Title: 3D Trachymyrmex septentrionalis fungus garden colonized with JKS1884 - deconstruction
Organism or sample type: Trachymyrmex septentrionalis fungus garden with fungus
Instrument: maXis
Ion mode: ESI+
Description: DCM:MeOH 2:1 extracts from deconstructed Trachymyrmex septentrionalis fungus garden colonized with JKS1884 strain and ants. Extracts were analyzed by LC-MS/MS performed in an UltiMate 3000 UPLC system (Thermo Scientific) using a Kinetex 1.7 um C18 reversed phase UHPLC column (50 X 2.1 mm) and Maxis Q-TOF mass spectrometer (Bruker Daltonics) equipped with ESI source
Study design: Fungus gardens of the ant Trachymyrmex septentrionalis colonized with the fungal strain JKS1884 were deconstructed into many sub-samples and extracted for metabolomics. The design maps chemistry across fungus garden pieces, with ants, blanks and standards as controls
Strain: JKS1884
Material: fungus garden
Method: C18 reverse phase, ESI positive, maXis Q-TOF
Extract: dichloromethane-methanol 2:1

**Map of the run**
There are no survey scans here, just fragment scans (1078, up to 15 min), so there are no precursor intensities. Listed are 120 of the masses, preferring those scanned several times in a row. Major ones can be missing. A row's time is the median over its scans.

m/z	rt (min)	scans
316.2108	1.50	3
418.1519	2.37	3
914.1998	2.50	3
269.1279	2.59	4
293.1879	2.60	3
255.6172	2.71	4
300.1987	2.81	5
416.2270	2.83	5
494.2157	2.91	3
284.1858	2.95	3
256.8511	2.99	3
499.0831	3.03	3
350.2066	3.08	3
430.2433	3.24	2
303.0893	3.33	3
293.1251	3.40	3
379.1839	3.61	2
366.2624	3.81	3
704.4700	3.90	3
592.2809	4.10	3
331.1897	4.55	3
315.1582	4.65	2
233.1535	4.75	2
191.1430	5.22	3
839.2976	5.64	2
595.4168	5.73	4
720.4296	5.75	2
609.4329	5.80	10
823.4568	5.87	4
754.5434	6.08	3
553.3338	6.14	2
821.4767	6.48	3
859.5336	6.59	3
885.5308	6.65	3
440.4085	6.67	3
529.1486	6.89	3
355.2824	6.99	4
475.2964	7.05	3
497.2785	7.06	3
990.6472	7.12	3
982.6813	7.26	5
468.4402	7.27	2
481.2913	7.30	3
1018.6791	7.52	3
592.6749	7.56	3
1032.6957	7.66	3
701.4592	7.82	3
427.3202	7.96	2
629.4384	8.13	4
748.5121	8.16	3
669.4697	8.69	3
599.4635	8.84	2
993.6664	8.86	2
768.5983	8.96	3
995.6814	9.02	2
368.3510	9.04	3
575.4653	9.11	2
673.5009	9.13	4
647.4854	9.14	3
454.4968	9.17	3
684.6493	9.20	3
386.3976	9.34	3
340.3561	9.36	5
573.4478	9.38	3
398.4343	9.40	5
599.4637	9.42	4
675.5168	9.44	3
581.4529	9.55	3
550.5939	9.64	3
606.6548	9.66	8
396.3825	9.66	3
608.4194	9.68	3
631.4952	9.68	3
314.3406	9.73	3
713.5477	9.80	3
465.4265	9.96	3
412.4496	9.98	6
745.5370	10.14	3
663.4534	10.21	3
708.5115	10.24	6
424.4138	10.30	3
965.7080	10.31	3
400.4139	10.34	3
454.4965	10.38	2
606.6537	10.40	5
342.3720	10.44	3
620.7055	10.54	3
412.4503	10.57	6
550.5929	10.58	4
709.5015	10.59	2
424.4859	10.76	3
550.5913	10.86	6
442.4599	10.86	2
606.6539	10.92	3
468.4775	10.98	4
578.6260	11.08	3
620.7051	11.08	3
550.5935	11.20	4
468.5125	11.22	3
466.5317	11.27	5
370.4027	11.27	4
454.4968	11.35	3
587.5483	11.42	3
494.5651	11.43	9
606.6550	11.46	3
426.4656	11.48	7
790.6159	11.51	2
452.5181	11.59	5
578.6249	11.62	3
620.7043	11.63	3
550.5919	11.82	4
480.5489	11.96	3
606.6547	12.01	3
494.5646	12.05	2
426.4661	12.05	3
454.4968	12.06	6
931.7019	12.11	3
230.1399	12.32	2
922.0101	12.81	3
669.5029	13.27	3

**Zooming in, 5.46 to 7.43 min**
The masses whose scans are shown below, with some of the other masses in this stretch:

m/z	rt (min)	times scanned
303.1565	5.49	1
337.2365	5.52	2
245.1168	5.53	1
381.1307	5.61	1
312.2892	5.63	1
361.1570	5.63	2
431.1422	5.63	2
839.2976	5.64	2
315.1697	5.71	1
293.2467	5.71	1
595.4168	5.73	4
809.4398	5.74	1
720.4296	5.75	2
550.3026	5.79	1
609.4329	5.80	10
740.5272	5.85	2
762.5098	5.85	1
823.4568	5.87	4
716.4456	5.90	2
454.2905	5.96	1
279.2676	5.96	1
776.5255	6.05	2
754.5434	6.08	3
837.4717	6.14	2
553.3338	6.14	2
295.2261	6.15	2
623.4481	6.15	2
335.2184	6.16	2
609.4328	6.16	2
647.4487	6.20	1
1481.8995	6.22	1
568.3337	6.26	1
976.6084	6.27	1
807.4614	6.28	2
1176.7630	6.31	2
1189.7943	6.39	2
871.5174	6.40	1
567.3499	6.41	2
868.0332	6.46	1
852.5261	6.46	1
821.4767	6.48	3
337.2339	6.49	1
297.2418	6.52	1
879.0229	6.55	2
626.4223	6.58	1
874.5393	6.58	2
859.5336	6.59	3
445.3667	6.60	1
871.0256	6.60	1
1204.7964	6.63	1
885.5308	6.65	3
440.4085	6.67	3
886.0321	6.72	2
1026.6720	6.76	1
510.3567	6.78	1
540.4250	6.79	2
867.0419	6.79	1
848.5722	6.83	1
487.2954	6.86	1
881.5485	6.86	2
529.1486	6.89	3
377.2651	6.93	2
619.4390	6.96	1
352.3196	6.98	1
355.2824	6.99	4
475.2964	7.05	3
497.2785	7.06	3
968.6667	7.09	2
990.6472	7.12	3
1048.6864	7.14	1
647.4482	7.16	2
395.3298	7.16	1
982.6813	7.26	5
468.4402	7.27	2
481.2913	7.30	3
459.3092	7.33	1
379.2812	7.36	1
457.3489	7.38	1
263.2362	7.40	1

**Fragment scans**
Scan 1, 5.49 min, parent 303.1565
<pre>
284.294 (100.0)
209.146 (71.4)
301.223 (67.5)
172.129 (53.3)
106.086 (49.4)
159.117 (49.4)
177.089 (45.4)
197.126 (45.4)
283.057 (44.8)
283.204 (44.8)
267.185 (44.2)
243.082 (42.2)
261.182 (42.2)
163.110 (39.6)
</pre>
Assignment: Tentative composition C16H24NaO4+.

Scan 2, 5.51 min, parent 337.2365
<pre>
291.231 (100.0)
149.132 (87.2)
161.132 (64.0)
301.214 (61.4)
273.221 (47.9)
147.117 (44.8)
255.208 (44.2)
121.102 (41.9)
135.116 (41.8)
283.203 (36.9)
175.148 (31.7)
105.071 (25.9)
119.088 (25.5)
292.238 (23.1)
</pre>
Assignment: Tentative composition C18H34NaO4+. This spectrum alone may not be enough to confirm it. Confidence 0.62.
Peaks:
  291.231 = C17H32NaO2+ loss of CH2O2
  175.148 = C13H19+
  149.132 = C11H17+
  147.117 = C11H15+
  121.102 = C9H13+
  105.071 = C8H9+

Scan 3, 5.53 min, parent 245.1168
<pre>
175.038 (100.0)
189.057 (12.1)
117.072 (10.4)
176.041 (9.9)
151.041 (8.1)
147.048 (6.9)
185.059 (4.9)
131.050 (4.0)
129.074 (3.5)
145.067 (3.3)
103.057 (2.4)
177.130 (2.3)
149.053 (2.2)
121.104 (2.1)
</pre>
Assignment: The ion is C15H17O3+. This scan alone may not settle the call. Confidence 0.93.
Peaks:
  185.059 = C12H9O2+ loss of C3H8O
  175.038 = C10H7O3+ loss of C5H10

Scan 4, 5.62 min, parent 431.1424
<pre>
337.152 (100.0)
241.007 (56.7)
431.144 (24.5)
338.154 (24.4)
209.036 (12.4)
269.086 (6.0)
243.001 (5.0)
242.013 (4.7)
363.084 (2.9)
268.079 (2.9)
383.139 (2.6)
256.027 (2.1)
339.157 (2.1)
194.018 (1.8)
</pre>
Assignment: Tentatively bis(methylthio)silvatin, CSC1C(=O)N(C)C(Cc2ccc(OCC=C(C)C)cc2)(SC)C(=O)N1C or a related isomer (C20H28N2O3S2, [M+Na]+). Confidence 0.68. Class: Carboxylic acids and derivatives.
Peaks:
  431.144 = precursor
  337.152 = C18H22N2NaO3+ loss of C2H6S2
  243.001 = C10H8N2NaS2+
  241.007 = C7H10N2NaO2S2+

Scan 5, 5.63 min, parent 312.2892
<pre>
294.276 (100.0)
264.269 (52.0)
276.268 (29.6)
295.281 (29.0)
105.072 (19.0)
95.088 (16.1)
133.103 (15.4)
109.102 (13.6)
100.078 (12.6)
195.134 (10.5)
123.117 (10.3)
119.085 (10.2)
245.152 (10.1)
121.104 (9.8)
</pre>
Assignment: The ion is C19H38NO2+.

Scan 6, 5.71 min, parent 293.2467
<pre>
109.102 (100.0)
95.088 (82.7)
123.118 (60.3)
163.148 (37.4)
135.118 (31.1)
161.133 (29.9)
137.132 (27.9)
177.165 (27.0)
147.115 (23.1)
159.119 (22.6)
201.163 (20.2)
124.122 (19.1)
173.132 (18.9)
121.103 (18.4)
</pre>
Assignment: The ion is C19H33O2+. Confidence 0.99.
Peaks:
  177.165 = C13H21+
  163.148 = C12H19+
  161.133 = C12H17+
  137.132 = C10H17+
  135.118 = C10H15+
  123.118 = C9H15+
  109.102 = C8H13+

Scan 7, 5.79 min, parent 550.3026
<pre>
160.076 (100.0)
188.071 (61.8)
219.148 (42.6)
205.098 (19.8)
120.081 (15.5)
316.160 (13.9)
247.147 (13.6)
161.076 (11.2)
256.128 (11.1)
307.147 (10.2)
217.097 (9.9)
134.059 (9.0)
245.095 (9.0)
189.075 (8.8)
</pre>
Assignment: C30H40N5O5+; most likely C30H39N5O5 as [M+H]+. No structure assigned. Confidence 0.79.
Peaks:
  256.128 = C11H18N3O4+
  247.147 = C19H19+
  217.097 = C12H13N2O2+
  205.098 = C11H13N2O2+
  188.071 = C11H10NO2+
  160.076 = C10H10NO+
  120.081 = C8H10N+

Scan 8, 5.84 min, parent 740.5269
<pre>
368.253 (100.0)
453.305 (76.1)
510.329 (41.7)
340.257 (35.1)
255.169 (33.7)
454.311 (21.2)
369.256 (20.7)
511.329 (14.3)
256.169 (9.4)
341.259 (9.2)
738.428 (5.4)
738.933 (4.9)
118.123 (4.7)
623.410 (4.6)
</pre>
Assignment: C37H70N7O8+; most likely C37H69N7O8 as [M+H]+. No structure assigned. Confidence 0.91. Class: Polypeptides.
Peaks:
  510.329 = C25H44N5O6+
  340.257 = C13H34N5O5+
  255.169 = C11H21N5O2+•
  118.123 = C6H16NO+

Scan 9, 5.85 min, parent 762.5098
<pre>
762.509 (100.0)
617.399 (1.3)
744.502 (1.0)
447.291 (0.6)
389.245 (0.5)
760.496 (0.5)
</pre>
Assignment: Appears at about the same time as scan 8, and the two masses fit one molecule, C37H69N7O8, as [M+H]+ there and [M+Na]+ here. The ion is then C37H69N7NaO8+.
Peaks:
  762.509 = precursor
  744.502 = C37H67N7NaO7+ loss of H2O
  617.399 = C30H54N6NaO6+

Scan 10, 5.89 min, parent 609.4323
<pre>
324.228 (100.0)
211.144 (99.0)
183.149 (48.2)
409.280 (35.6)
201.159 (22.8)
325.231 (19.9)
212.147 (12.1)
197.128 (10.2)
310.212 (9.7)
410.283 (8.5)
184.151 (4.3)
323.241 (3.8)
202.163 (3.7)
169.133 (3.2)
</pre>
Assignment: C31H57N6O6+; most likely C31H56N6O6 as [M+H]+. No structure assigned. Confidence 0.82.
Peaks:
  409.280 = C21H37N4O4+
  324.228 = C17H30N3O3+
  310.212 = C16H28N3O3+
  211.144 = C11H19N2O2+
  201.159 = C10H21N2O2+
  183.149 = C10H19N2O+
Possible structures for C31H56N6O6 [M+H]+ (probability):
  CCC(C)C(NC(=O)C1CCCN1)C(=O)NC(CC(C)C)C(=O)NC(C)(C)C(=O)N1CCCC1C(=O)NC(CO)C(C)C (13%)
  none of these (87%)

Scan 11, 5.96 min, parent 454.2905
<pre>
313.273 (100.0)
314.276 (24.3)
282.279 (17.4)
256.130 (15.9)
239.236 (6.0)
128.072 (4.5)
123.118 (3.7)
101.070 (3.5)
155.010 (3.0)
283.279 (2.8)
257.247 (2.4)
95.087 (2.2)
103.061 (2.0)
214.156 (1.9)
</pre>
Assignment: Level 3: LPE 16:0 | C21H44NO7P | [M+H]+. The spectrum gives chain length, not branching or attachment site.
Peaks:
  313.273 = C19H37O3+
  282.279 = C18H36NO+
  256.130 = C9H23NO5P+
  239.236 = C16H31O+

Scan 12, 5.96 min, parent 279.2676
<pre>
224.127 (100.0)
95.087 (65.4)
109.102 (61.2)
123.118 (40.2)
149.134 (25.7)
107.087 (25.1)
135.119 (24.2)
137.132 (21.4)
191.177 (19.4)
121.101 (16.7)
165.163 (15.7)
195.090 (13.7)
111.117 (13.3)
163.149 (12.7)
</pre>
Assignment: The ion is C19H35O+. This scan alone may not settle the call.

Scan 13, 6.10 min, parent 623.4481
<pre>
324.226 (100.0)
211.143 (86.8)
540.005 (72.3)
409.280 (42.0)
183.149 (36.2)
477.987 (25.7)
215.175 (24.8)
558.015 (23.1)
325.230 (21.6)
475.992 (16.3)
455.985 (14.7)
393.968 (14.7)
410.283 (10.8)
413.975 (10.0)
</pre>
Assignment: Tentatively CCC(C)C(NC(=O)C1CCCN1)C(=O)NC(CC(C)C)C(=O)NC(C)(C)C(=O)N1CCCC1C(=O)NC(CO)CC(C)C or a related isomer (C32H58N6O6, [M+H]+). Confidence 0.50.
Peaks:
  183.149 = C10H19N2O+
Possible structures for C32H58N6O6 [M+H]+ (probability):
  CCC(C)C(NC(=O)C1CCCN1)C(=O)NC(CC(C)C)C(=O)NC(C)(C)C(=O)N1CCCC1C(=O)NC(CO)CC(C)C (20%)
  none of these (80%)

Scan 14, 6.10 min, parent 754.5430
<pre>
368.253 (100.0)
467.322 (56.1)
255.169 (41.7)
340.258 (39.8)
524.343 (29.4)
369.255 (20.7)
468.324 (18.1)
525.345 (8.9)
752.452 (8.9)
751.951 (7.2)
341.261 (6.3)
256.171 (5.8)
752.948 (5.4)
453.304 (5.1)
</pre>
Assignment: Tentatively Hypocrin NPDG C, CCCCCCCC(=O)NC(C)(C)C(=O)NCC(=O)NC(CC(C)C)C(=O)NC(C)(C)C(=O)NCC(=O)NC(C(=O)NC(CO)CC(C)C)C(C)CC or a related isomer (C38H71N7O8, [M+H]+). Confidence 0.52. Class: Polypeptides.
Peaks:
  467.322 = C24H43N4O5+
  453.304 = C18H41N6O7+

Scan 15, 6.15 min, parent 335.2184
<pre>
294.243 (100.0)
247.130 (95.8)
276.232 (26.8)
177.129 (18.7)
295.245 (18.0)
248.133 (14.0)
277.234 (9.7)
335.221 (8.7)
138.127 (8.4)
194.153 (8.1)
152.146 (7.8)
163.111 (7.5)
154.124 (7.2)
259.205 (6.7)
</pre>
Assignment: The ion is C18H32NaO4+. Some main peaks are unassigned, so the spectrum may be mixed.

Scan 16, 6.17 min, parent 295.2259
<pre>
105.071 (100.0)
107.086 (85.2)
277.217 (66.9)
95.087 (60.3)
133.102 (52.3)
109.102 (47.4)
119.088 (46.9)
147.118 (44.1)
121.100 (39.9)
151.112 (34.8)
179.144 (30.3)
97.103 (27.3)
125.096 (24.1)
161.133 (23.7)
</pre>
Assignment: Tentative composition C18H31O3+. Confidence 0.80.
Peaks:
  277.217 = C18H29O2+ loss of H2O
  179.144 = C12H19O+
  161.133 = C12H17+
  151.112 = C10H15O+
  147.118 = C11H15+
  133.102 = C10H13+
  125.096 = C8H13O+
  109.102 = C8H13+
  107.086 = C8H11+

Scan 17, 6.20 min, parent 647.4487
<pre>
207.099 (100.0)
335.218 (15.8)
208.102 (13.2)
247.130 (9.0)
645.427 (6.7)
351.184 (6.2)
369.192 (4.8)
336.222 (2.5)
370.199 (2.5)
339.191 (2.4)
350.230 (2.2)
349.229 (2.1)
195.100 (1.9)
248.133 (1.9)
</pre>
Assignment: Tentative composition C36H64NaO8+. This scan alone may not settle the call. Confidence 0.88.
Peaks:
  369.192 = C19H29O7+
  247.130 = C13H20NaO3+
  207.099 = C10H16NaO3+

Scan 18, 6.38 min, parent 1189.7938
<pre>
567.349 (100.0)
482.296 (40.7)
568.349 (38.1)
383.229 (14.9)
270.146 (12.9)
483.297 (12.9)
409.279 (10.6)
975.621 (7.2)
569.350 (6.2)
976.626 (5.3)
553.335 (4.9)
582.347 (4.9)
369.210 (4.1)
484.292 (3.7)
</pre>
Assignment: Tentative composition C59H105N12O13+. Some main peaks are unassigned, so the spectrum may be mixed.

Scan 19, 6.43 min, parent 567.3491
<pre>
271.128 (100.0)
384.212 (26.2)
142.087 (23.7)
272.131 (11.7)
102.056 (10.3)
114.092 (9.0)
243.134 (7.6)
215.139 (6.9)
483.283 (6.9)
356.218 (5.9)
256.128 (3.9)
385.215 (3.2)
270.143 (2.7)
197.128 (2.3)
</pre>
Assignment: By mass alone: 142.087 C7H12NO2+, 114.092 C6H12NO+.

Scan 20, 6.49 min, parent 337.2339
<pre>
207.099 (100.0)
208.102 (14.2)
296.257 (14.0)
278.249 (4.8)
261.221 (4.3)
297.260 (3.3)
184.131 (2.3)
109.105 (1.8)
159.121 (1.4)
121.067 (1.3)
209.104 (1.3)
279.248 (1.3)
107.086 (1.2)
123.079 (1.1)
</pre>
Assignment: [M+Na]+ of C18H34O4; best candidate, uncertain: Dibutyl sebacate, CCCCOC(=O)CCCCCCCCC(=O)OCCCC. This scan alone may not settle the call. Confidence 0.52.
Peaks:
  261.221 = C18H29O+
  207.099 = C10H16NaO3+
Possible structures for C18H34O4 [M+Na]+ (probability):
  Dibutyl sebacate, CCCCOC(=O)CCCCCCCCC(=O)OCCCC (52%)
  none of these (48%)

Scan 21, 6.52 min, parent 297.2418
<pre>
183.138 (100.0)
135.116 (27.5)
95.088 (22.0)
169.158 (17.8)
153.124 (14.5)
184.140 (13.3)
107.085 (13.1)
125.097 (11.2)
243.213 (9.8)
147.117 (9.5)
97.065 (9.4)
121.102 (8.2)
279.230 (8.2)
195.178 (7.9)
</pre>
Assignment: C18H33O3+; most likely C18H32O3 as [M+H]+. No structure assigned. Confidence 0.79.
Peaks:
  183.138 = C11H19O2+
  169.158 = C11H21O+
  147.117 = C11H15+
  121.102 = C9H13+
  107.085 = C8H11+
  97.065 = C6H9O+

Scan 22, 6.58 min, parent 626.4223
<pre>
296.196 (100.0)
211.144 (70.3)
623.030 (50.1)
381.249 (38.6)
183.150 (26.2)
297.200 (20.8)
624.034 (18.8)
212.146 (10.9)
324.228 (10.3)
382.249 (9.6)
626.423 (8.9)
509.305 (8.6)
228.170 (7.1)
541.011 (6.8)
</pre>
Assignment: Tentative composition C30H56N7O7+. Confidence 0.56.
Peaks:
  626.423 = precursor
  324.228 = C17H30N3O3+
  211.144 = C11H19N2O2+
  183.150 = C10H19N2O+
Possible structures for C30H55N7O7 [M+H]+ (probability):
  CC(C)CC(CO)NC(=O)C(CCC(N)=O)NC(=O)C(C)(C)NC(=O)C(C)(C)NC(=O)C(CC(C)C)NC(=O)C1CCCN1 (in silico) (10%)
  none of these (90%)

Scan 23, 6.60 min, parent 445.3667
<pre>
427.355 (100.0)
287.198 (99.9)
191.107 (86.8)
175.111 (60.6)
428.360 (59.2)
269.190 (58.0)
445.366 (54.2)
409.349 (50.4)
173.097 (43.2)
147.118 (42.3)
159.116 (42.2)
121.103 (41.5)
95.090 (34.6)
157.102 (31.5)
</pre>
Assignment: Tentative composition C27H50NaO3+. Another ion of the same compound would help confirm this.

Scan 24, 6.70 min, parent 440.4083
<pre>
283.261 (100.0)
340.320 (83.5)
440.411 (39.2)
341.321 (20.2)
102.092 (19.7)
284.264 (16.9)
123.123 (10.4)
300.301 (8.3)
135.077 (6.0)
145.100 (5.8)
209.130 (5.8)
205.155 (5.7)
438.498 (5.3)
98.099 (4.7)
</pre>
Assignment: The ion is C27H54NO3+. This scan alone may not settle the call.

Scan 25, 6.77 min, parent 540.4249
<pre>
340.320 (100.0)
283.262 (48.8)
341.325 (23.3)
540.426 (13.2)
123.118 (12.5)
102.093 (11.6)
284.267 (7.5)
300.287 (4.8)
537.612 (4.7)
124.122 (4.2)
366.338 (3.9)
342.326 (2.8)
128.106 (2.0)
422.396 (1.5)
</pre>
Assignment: Tentative composition C31H58NO6+. This scan alone may not settle the call. Confidence 0.82.
Peaks:
  540.426 = precursor
  340.320 = C21H42NO2+

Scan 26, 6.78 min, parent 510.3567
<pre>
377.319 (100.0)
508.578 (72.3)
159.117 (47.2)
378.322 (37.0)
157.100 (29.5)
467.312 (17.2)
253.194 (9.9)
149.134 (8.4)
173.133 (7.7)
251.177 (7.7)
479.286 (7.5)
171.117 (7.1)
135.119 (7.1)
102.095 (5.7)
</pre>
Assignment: Tentative composition C32H48NO4+. This scan alone may not settle the call.

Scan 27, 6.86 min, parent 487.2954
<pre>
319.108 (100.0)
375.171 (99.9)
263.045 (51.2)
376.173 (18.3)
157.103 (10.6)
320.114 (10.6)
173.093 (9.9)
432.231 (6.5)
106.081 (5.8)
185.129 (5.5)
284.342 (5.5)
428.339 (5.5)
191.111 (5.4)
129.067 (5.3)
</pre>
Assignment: The ion is C29H44O4P+. This scan alone may not settle the call.

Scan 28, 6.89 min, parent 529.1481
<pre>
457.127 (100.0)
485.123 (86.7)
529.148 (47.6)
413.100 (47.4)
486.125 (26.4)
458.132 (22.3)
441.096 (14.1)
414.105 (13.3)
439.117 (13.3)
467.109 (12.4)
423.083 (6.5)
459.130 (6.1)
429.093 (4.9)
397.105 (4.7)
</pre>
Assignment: C30H25O9+; most likely C30H24O9 as [M+H]+. No structure assigned. This scan alone may not settle the call. Confidence 0.83.
Peaks:
  529.148 = precursor
  485.123 = C28H21O8+ loss of C2H4O
  457.127 = C27H21O7+ loss of C3H4O2
  441.096 = C26H17O7+ loss of C4H8O2
  439.117 = C27H19O6+ loss of C3H6O3
Possible structures (probability):
  Chrysoaphin-sl-1, CC1OC(C)C2OC3=CC(=O)c4c(O)c5c6c7c8c9c(c(O)c1c2c9c3c47)C(=O)CC8(O)OC6C(C)OC5C as [M+H]+ (21%)
  xanthoaphin, CC1OC(C)C2OC3(O)CC(=O)c4c(O)c5c6c7c8c9c(c(O)c1c2c9c3c47)C(=O)CC8(O)OC6C(C)OC5C as [M+H-H2O]+ (10%)
  none of these (69%)

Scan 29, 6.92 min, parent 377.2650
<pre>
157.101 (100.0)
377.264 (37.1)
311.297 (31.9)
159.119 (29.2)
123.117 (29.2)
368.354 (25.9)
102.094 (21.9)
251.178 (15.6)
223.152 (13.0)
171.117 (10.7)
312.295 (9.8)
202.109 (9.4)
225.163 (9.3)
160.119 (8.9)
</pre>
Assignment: Likely the lipid MG 18:2 (C21H38O4, [M+Na]+). Another ion of the same compound would help confirm this. Confidence 0.90.
Peaks:
  377.264 = precursor
  171.117 = C13H15+
  157.101 = C12H13+
  123.117 = C9H15+

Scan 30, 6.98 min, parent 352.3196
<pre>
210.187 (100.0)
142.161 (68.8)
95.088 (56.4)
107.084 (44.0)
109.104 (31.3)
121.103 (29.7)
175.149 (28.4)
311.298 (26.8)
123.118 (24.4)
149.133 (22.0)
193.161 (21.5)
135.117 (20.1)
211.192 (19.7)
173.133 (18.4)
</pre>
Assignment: Tentative composition C22H42NO2+. Some main peaks are unassigned, so the spectrum may be mixed.

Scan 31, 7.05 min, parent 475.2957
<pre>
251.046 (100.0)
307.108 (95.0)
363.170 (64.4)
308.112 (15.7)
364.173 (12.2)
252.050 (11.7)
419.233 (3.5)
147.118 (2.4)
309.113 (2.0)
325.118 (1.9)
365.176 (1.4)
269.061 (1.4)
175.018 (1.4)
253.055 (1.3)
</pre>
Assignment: Tentative composition C28H44O4P+. This scan alone may not settle the call.

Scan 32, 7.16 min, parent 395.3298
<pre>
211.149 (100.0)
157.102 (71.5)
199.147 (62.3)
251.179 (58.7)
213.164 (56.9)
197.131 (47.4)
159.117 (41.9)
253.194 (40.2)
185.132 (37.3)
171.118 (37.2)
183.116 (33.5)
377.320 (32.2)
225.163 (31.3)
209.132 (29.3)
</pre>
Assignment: The ion is C28H43O+. Confidence 1.00. Class: Steroids and steroid derivatives.
Peaks:
  377.320 = C28H41+ loss of H2O
  251.179 = C19H23+
  213.164 = C16H21+
  211.149 = C16H19+
  209.132 = C16H17+
  185.132 = C14H17+
  183.116 = C14H15+
  171.118 = C13H15+
  159.117 = C12H15+
  157.102 = C12H13+
Possible structures (probability):
  Cerevisterol, CC(C)C(C)C=CC(C)C1CCC2C3=CC(O)C4(O)CC(O)CCC4(C)C3CCC21C as [M+H-2H2O]+ (16%)
  ergosta-5,7,22,24(28)-tetraen-3beta-ol, C=C(C=CC(C)C1CCC2C3=CC=C4CC(O)CCC4(C)C3CCC21C)C(C)C as [M+H]+ (14%)
  2beta,3beta,12alpha-trihydroxyergosta-7,22-diene, CC(C)C(C)C=CC(C)C1CCC2C3=CCC4CC(O)C(O)CC4(C)C3CC(O)C21C as [M+H-2H2O]+ (6%)
  none of these (64%)

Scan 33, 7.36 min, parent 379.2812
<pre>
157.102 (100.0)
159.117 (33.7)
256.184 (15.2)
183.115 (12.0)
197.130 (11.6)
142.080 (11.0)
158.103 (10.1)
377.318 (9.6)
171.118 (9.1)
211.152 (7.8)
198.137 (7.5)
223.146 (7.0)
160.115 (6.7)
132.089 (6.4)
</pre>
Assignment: Lipid MG 18:1 (C21H40O4, [M+Na]+); chains and positions are not fixed. Another ion of the same compound would help confirm this. Confidence 0.90.
Peaks:
  171.118 = C13H15+
  159.117 = C12H15+
  157.102 = C12H13+

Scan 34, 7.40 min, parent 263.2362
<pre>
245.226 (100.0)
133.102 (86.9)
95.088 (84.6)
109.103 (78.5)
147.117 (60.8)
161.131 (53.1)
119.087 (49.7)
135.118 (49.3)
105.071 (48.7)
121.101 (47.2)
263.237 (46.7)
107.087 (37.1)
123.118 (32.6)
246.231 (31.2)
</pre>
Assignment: The ion is C18H31O+. Confidence 1.00. Class: Fatty Acyls.
Peaks:
  263.237 = precursor
  245.226 = C18H29+ loss of H2O
  147.117 = C11H15+
  135.118 = C10H15+
  133.102 = C10H13+
  121.101 = C9H13+
  107.087 = C8H11+
  105.071 = C8H9+

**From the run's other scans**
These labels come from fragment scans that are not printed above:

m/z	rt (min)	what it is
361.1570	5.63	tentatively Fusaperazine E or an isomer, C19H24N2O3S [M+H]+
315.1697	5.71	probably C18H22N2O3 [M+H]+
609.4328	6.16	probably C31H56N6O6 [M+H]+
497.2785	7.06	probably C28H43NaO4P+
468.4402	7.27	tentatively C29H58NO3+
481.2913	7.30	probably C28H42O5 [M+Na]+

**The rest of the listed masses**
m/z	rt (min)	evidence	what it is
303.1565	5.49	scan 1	tentatively C16H24NaO4+
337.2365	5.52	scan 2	tentatively C18H34NaO4+
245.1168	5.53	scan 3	probably C15H17O3+
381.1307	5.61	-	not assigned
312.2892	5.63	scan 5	probably C19H38NO2+
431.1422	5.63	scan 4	tentatively bis(methylthio)silvatin or an isomer, C20H28N2O3S2 [M+Na]+
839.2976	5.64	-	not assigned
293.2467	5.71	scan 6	C19H33O2+
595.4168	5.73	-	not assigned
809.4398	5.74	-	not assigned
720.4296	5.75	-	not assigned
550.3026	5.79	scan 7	probably C30H39N5O5 [M+H]+
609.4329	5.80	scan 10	probably C31H56N6O6 [M+H]+
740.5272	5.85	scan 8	probably C37H69N7O8 [M+H]+
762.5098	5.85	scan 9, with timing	probably [M+Na]+ of the molecule that gives 740.5272 (C37H69N7O8)
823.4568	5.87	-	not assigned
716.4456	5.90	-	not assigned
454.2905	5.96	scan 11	LPE 16:0, C21H44NO7P [M+H]+
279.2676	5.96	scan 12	probably C19H35O+
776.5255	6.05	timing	probably [M+Na]+ of the molecule that gives 754.5434 (tentatively Hypocrin NPDG C or an isomer)
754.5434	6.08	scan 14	tentatively Hypocrin NPDG C or an isomer, C38H71N7O8 [M+H]+
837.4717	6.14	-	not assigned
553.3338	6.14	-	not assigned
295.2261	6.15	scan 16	tentatively C18H31O3+
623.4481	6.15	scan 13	tentatively CCC(C)C(NC(=O)C1CCCN1)C(=O)NC(CC(C)C)C(=O)NC(C)(C)C(=O)N1CCCC1C(=O)NC(CO)CC(C)C or an isomer, C32H58N6O6 [M+H]+
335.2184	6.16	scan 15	probably C18H32NaO4+ (the spectrum may be mixed)
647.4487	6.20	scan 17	tentatively C36H64NaO8+
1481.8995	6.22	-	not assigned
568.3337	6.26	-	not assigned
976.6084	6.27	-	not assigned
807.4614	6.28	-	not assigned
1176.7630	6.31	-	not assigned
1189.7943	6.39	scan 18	tentatively C59H105N12O13+ (the spectrum may be mixed)
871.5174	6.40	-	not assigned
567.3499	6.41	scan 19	not assigned
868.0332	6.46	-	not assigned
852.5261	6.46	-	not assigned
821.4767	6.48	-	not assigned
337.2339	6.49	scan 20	tentatively Dibutyl sebacate, C18H34O4 [M+Na]+, usually a lab contaminant
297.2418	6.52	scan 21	probably C18H32O3 [M+H]+
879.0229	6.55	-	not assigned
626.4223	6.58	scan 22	tentatively C30H56N7O7+
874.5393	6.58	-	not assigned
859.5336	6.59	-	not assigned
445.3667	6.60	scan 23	tentatively C27H50NaO3+
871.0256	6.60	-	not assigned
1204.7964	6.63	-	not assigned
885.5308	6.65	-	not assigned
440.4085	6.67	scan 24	probably C27H54NO3+
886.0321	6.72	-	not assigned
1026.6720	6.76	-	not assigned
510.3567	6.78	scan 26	tentatively C32H48NO4+
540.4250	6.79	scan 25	tentatively C31H58NO6+
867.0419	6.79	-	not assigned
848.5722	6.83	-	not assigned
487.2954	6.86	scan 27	probably C29H44O4P+
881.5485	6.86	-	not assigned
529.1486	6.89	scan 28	probably C30H24O9 [M+H]+
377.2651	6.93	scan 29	likely MG 18:2, C21H38O4 [M+Na]+
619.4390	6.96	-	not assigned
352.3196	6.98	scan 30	tentatively C22H42NO2+ (the spectrum may be mixed)
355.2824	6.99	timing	probably [M+H]+ of the molecule that gives 377.2651 (likely MG 18:2)
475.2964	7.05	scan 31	tentatively C28H44O4P+
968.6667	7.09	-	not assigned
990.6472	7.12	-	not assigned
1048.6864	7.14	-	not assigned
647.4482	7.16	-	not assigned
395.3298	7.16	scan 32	C28H43O+
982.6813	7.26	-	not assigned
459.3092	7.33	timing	probably [M+H]+ of the molecule that gives 481.2913 (C28H42O5)
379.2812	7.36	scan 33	likely MG 18:1, C21H40O4 [M+Na]+
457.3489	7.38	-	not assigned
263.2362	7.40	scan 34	C18H31O+

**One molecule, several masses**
- At 5.85 min, 2 masses probably come from one molecule, C37H69N7O8: 740.5272 [M+H]+ and 762.5098 [M+Na]+.
- At 6.08 min, 2 masses probably come from one molecule, tentatively Hypocrin NPDG C or an isomer (C38H71N7O8): 754.5434 [M+H]+ and 776.5255 [M+Na]+.
- At 6.93 min, 2 masses probably come from one molecule, likely MG 18:2 (C21H38O4): 377.2651 [M+Na]+ and 355.2824 [M+H]+.
- At 7.30 min, 2 masses probably come from one molecule, C28H42O5: 481.2913 [M+Na]+ and 459.3092 [M+H]+.